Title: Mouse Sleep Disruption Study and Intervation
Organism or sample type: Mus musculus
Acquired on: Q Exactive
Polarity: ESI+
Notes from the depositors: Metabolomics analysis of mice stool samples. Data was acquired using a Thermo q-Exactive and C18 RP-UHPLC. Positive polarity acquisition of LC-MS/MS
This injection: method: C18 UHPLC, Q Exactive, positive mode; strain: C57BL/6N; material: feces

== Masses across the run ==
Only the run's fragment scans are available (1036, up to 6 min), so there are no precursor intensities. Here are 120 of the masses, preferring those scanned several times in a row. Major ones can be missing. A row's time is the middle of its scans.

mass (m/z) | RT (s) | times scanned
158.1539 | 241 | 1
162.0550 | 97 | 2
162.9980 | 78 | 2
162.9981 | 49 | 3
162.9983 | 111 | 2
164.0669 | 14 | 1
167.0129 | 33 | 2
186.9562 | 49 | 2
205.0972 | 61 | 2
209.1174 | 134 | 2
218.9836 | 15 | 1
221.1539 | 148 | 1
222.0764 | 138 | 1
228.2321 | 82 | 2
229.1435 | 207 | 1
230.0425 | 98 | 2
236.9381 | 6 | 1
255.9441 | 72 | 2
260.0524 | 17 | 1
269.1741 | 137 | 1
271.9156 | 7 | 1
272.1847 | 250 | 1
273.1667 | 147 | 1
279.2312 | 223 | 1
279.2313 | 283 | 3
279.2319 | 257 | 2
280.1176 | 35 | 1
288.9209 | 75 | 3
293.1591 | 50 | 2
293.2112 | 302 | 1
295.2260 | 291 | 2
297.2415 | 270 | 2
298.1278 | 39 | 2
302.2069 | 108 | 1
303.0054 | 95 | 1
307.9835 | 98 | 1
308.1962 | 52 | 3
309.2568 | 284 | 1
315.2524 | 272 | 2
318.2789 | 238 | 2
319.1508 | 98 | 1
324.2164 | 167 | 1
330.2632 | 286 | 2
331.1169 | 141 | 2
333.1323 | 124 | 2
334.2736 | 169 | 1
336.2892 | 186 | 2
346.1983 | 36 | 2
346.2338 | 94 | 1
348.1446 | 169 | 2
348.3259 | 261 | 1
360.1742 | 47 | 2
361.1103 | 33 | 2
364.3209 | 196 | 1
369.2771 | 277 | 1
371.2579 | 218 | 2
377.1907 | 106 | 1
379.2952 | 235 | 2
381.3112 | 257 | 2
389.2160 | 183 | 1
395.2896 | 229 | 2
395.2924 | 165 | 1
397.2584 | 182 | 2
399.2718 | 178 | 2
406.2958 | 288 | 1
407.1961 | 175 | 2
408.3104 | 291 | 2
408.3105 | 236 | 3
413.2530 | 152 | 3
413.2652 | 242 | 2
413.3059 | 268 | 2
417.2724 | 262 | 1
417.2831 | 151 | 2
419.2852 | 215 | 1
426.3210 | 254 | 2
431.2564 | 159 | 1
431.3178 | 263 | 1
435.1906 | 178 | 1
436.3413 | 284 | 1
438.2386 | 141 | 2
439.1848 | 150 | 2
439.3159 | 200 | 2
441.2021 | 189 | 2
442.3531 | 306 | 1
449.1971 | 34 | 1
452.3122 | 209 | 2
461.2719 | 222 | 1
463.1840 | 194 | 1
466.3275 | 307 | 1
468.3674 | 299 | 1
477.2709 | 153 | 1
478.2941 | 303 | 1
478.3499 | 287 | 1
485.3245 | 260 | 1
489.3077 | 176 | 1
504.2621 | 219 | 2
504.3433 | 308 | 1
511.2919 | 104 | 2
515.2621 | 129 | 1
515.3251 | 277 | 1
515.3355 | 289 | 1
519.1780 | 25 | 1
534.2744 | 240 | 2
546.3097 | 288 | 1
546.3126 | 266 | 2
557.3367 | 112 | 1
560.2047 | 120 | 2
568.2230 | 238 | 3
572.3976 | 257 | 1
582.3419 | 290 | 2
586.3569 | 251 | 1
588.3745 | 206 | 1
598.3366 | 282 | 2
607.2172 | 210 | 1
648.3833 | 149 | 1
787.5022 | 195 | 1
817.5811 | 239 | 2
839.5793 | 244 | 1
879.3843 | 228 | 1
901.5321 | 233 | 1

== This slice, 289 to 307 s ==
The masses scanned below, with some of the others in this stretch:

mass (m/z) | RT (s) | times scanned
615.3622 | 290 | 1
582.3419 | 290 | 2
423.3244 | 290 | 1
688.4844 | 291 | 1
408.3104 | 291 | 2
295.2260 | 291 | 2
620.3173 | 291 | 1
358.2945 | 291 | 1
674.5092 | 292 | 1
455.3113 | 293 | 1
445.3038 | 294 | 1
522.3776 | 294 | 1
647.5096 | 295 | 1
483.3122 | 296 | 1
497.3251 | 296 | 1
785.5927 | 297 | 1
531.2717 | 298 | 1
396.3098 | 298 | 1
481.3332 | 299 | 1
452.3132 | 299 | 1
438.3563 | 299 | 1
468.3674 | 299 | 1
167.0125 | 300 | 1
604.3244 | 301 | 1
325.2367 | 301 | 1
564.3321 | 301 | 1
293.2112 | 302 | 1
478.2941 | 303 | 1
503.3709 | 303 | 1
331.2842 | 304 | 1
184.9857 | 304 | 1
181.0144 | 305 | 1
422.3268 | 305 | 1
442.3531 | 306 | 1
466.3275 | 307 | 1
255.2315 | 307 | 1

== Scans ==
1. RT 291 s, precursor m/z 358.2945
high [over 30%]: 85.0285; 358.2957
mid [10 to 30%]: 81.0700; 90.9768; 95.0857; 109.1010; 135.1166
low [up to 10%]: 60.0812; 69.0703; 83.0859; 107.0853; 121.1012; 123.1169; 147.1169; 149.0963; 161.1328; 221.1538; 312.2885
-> Fragments: 95.0857 C7H11+, 85.0285 C4H5O2+, 81.0700 C6H9+. [M+H]+ of CAR 13:0, C20H39NO4 (rule-based lipid annotation).

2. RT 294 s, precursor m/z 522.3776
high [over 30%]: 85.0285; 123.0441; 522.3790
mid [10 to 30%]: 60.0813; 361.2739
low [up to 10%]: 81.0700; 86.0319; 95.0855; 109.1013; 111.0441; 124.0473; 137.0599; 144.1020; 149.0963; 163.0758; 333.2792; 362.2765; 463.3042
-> Assigned ions: 361.2739 C23H37O3+, 144.1020 C7H14NO2+, 137.0599 C8H9O2+, 123.0441 C7H7O2+, 85.0285 C4H5O2+, 60.0813 C3H10N+. C30H52NO6+; most likely C30H51NO6 as [M+H]+. No structure assigned. (p = 0.96). Class: Fatty Acyls.
Possible structures for C30H51NO6 [M+H]+ (probability): C[N+](C)(C)CC(CC(=O)[O-])OC(=O)CCCCCCCCCCCCCCCCc1cc(O)cc(O)c1 (in silico) 0.18; CC(CCCCCCCCCCCCCCc1cc(O)cc(O)c1)C(=O)OC(CC(=O)[O-])C[N+](C)(C)C (in silico) 0.03; other 0.79

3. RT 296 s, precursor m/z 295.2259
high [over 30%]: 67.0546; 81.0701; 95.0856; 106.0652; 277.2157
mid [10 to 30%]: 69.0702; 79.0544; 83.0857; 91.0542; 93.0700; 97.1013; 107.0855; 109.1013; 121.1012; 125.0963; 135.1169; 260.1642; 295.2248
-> Mass differences fit H2O to 277.2157. Fragment formulas: 277.2157 C18H29O2+, 81.0701 C6H9+. Ion formula C18H31O3+; adduct and structure open. (p = 1.00)

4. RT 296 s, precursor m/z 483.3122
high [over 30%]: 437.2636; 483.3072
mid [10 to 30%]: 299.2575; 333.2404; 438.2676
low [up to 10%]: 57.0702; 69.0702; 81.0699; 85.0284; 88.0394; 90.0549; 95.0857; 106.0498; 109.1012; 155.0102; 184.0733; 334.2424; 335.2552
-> Small ions: 109.1012 C8H13+, 95.0857 C7H11+, 88.0394 C3H6NO2+, 85.0284 C4H5O2+, 81.0699 C6H9+. Formula: undetermined. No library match.

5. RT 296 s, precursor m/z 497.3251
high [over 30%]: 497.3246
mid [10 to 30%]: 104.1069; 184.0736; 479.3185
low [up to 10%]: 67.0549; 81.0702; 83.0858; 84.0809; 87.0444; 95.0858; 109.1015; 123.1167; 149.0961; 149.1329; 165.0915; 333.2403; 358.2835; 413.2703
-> Small ions: 109.1015 C8H13+, 104.1069 C5H14NO+, 95.0858 C7H11+, 84.0809 C5H10N+, 81.0702 C6H9+. Formula: undetermined. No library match.

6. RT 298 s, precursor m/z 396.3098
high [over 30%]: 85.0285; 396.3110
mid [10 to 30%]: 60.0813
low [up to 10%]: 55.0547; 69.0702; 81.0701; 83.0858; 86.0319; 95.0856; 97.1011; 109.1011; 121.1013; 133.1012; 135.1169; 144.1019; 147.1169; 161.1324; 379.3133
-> Lipid: CAR 16:2 (C23H41NO4, [M+H]+). The chain is known only by its carbons and double bonds.

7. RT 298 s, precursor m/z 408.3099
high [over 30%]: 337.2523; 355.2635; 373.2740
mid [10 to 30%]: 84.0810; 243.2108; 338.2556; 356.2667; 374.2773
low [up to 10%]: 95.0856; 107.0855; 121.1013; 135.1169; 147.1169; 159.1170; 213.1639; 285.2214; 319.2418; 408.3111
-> Mass differences fit H2O + NH3 to 373.2740. Assigned product ions: 373.2740 C24H37O3+, 355.2635 C24H35O2+, 337.2523 C24H33O+, 319.2418 C24H31+, 243.2108 C18H27+, 213.1639 C16H21+. Tentatively 7alpha-hydroxy-3-oxo-5beta-cholan-24-oate, CC(CCC(=O)O)C1CCC2C3C(O)CC4CC(=O)CCC4(C)C3CCC12C or a related isomer (C24H38O4, [M+NH4]+). (p = 0.67). Class: Steroids and steroid derivatives.
Possible structures for C24H38O4 [M+NH4]+ (probability): 7alpha-hydroxy-3-oxo-5beta-cholan-24-oate, CC(CCC(=O)O)C1CCC2C3C(O)CC4CC(=O)CCC4(C)C3CCC12C 0.41; 12alpha-hydroxy-3-oxo-5beta-cholan-24-oate, CC(CCC(=O)O)C1CCC2C3CCC4CC(=O)CCC4(C)C3CC(O)C12C 0.24; 3beta-Hydroxy-11-oxo-5beta-cholan-24-oic Acid, CC(CCC(=O)O)C1CCC2C3CCC4CC(O)CCC4(C)C3C(=O)CC12C 0.06; CC(CCC(=O)O)C1CCC2C3CC(=O)C4CC(O)CCC4(C)C3CCC12C 0.05; other 0.24

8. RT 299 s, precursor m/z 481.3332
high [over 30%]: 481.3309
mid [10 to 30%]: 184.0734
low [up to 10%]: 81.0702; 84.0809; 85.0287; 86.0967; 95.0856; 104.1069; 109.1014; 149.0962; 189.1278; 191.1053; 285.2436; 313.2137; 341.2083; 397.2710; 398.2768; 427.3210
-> Small ions: 104.1069 C5H14NO+, 95.0856 C7H11+, 86.0967 C5H12N+, 85.0287 C4H5O2+, 84.0809 C5H10N+. Formula: undetermined. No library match.

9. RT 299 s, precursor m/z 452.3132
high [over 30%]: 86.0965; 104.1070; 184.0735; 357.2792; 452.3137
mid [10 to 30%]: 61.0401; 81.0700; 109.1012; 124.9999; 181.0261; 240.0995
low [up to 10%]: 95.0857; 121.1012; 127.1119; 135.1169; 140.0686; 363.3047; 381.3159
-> Assigned ions: 184.0735 C5H15NO4P+, 124.9999 C2H6O4P+, 104.1070 C5H14NO+, 86.0965 C5H12N+. Tentatively the lipid LPC O-14:1 (C22H46NO6P, [M+H]+). (p = 0.56)

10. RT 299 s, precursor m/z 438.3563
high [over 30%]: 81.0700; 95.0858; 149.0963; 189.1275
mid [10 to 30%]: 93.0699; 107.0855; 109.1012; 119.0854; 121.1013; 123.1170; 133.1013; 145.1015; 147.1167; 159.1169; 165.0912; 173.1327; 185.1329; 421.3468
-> Tentative formulas, best first: C26H48NO4+, score 0.84. Under C26H48NO4+: assigned product ions: 189.1275 C13H17O+, 149.0963 C10H13O+. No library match.

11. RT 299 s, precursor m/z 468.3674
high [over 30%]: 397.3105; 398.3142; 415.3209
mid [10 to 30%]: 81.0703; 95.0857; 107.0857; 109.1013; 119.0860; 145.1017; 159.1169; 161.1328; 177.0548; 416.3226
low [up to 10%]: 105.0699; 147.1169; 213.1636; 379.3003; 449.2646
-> Assigned ions: 415.3209 C27H43O3+, 397.3105 C27H41O2+, 159.1169 C12H15+, 145.1017 C11H13+, 109.1013 C8H13+, 95.0857 C7H11+. Likely trihydroxycholestanoic acid, CC(CCCC(C)C1CCC2C3C(O)CC4CC(O)CCC4(C)C3CC(O)C12C)C(=O)O (C27H46O5, [M+NH4]+). (p = 0.76). Class: Steroids and steroid derivatives.
Possible structures for C27H46O5 [M+NH4]+ (probability): trihydroxycholestanoic acid, CC(CCCC(C)C1CCC2C3C(O)CC4CC(O)CCC4(C)C3CC(O)C12C)C(=O)O 0.76; CC(CCCC(C)C1CC(O)C2C3C(O)CC4CC(O)CCC4(C)C3CCC12C)C(=O)O 0.03; other 0.21

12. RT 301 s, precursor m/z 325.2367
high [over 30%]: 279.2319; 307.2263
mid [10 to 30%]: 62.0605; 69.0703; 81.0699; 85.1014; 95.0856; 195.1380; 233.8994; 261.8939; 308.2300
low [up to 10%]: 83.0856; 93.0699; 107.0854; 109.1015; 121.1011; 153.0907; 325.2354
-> Assigned product ions: 307.2263 C19H31O3+, 279.2319 C18H31O2+, 69.0703 C5H9+. C19H33O4+; most likely C19H32O4 as [M+H]+. No structure assigned. (p = 0.95)

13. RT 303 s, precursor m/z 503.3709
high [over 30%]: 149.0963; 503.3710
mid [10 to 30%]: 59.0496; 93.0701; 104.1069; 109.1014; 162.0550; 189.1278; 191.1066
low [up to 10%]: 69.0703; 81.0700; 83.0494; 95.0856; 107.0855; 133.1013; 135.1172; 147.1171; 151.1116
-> Fragment formulas: 191.1066 C12H15O2+, 189.1278 C13H17O+, 149.0963 C10H13O+. Ion formula C31H51O5+; adduct and structure open. (p = 0.98)

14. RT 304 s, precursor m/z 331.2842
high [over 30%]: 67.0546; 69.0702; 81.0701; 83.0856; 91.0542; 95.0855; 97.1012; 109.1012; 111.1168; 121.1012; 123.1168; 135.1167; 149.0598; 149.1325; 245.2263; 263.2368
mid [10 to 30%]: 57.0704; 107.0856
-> Fragment formulas: 97.1012 C7H13+, 83.0856 C6H11+, 81.0701 C6H9+, 69.0702 C5H9+. C19H39O4+; most likely C19H38O4 as [M+H]+. No structure assigned. (p = 0.99). Class: Fatty Acyls.
Possible structures for C19H38O4 [M+H]+ (probability): methyl 9,18-dihydroxyoctadecanoate, COC(=O)CCCCCCCC(O)CCCCCCCCCO 0.14; methyl 10,18-dihydroxyoctadecanoate, COC(=O)CCCCCCCCC(O)CCCCCCCCO 0.13; methyl 9,10-dihydroxyoctadecanoate, CCCCCCCCC(O)C(O)CCCCCCCC(=O)OC 0.04; other 0.69

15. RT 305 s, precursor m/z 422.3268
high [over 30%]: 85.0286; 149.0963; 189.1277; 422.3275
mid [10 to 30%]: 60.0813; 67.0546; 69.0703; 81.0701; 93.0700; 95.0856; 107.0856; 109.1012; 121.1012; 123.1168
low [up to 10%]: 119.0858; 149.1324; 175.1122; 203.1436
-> Fragment formulas: 149.0963 C10H13O+, 85.0286 C4H5O2+. Ion formula C25H44NO4+; adduct and structure open. (p = 0.99) Class: Fatty Acyls.

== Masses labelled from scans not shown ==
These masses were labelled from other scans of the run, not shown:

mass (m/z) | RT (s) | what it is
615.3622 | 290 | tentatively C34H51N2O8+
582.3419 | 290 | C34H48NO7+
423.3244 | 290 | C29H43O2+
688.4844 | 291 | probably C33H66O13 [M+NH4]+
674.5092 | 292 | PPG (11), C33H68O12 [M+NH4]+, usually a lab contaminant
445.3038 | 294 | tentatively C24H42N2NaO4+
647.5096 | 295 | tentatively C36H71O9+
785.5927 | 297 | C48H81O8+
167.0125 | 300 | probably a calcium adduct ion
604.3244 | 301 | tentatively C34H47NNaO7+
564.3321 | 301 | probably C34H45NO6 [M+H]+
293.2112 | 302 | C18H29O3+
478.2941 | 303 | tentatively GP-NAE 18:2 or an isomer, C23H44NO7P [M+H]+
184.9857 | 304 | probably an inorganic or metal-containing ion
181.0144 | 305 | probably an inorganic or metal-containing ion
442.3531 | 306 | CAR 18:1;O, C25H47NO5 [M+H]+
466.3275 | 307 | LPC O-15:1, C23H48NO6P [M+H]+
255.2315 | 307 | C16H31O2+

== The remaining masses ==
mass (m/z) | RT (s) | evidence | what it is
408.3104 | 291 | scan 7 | tentatively 7alpha-hydroxy-3-oxo-5beta-cholan-24-oate or an isomer, C24H38O4 [M+NH4]+
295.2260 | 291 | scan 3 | C18H31O3+
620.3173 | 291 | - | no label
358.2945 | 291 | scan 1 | CAR 13:0, C20H39NO4 [M+H]+
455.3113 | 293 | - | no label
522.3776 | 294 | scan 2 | probably C30H51NO6 [M+H]+
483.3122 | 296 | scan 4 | no label
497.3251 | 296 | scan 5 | no label
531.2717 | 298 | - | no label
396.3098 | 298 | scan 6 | CAR 16:2, C23H41NO4 [M+H]+
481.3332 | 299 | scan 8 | no label
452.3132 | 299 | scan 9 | tentatively LPC O-14:1, C22H46NO6P [M+H]+
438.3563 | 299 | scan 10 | no label
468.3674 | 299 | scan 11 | likely trihydroxycholestanoic acid, C27H46O5 [M+NH4]+
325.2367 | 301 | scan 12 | probably C19H32O4 [M+H]+
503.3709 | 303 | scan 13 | C31H51O5+
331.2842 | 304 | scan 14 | probably C19H38O4 [M+H]+
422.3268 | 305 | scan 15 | C25H44NO4+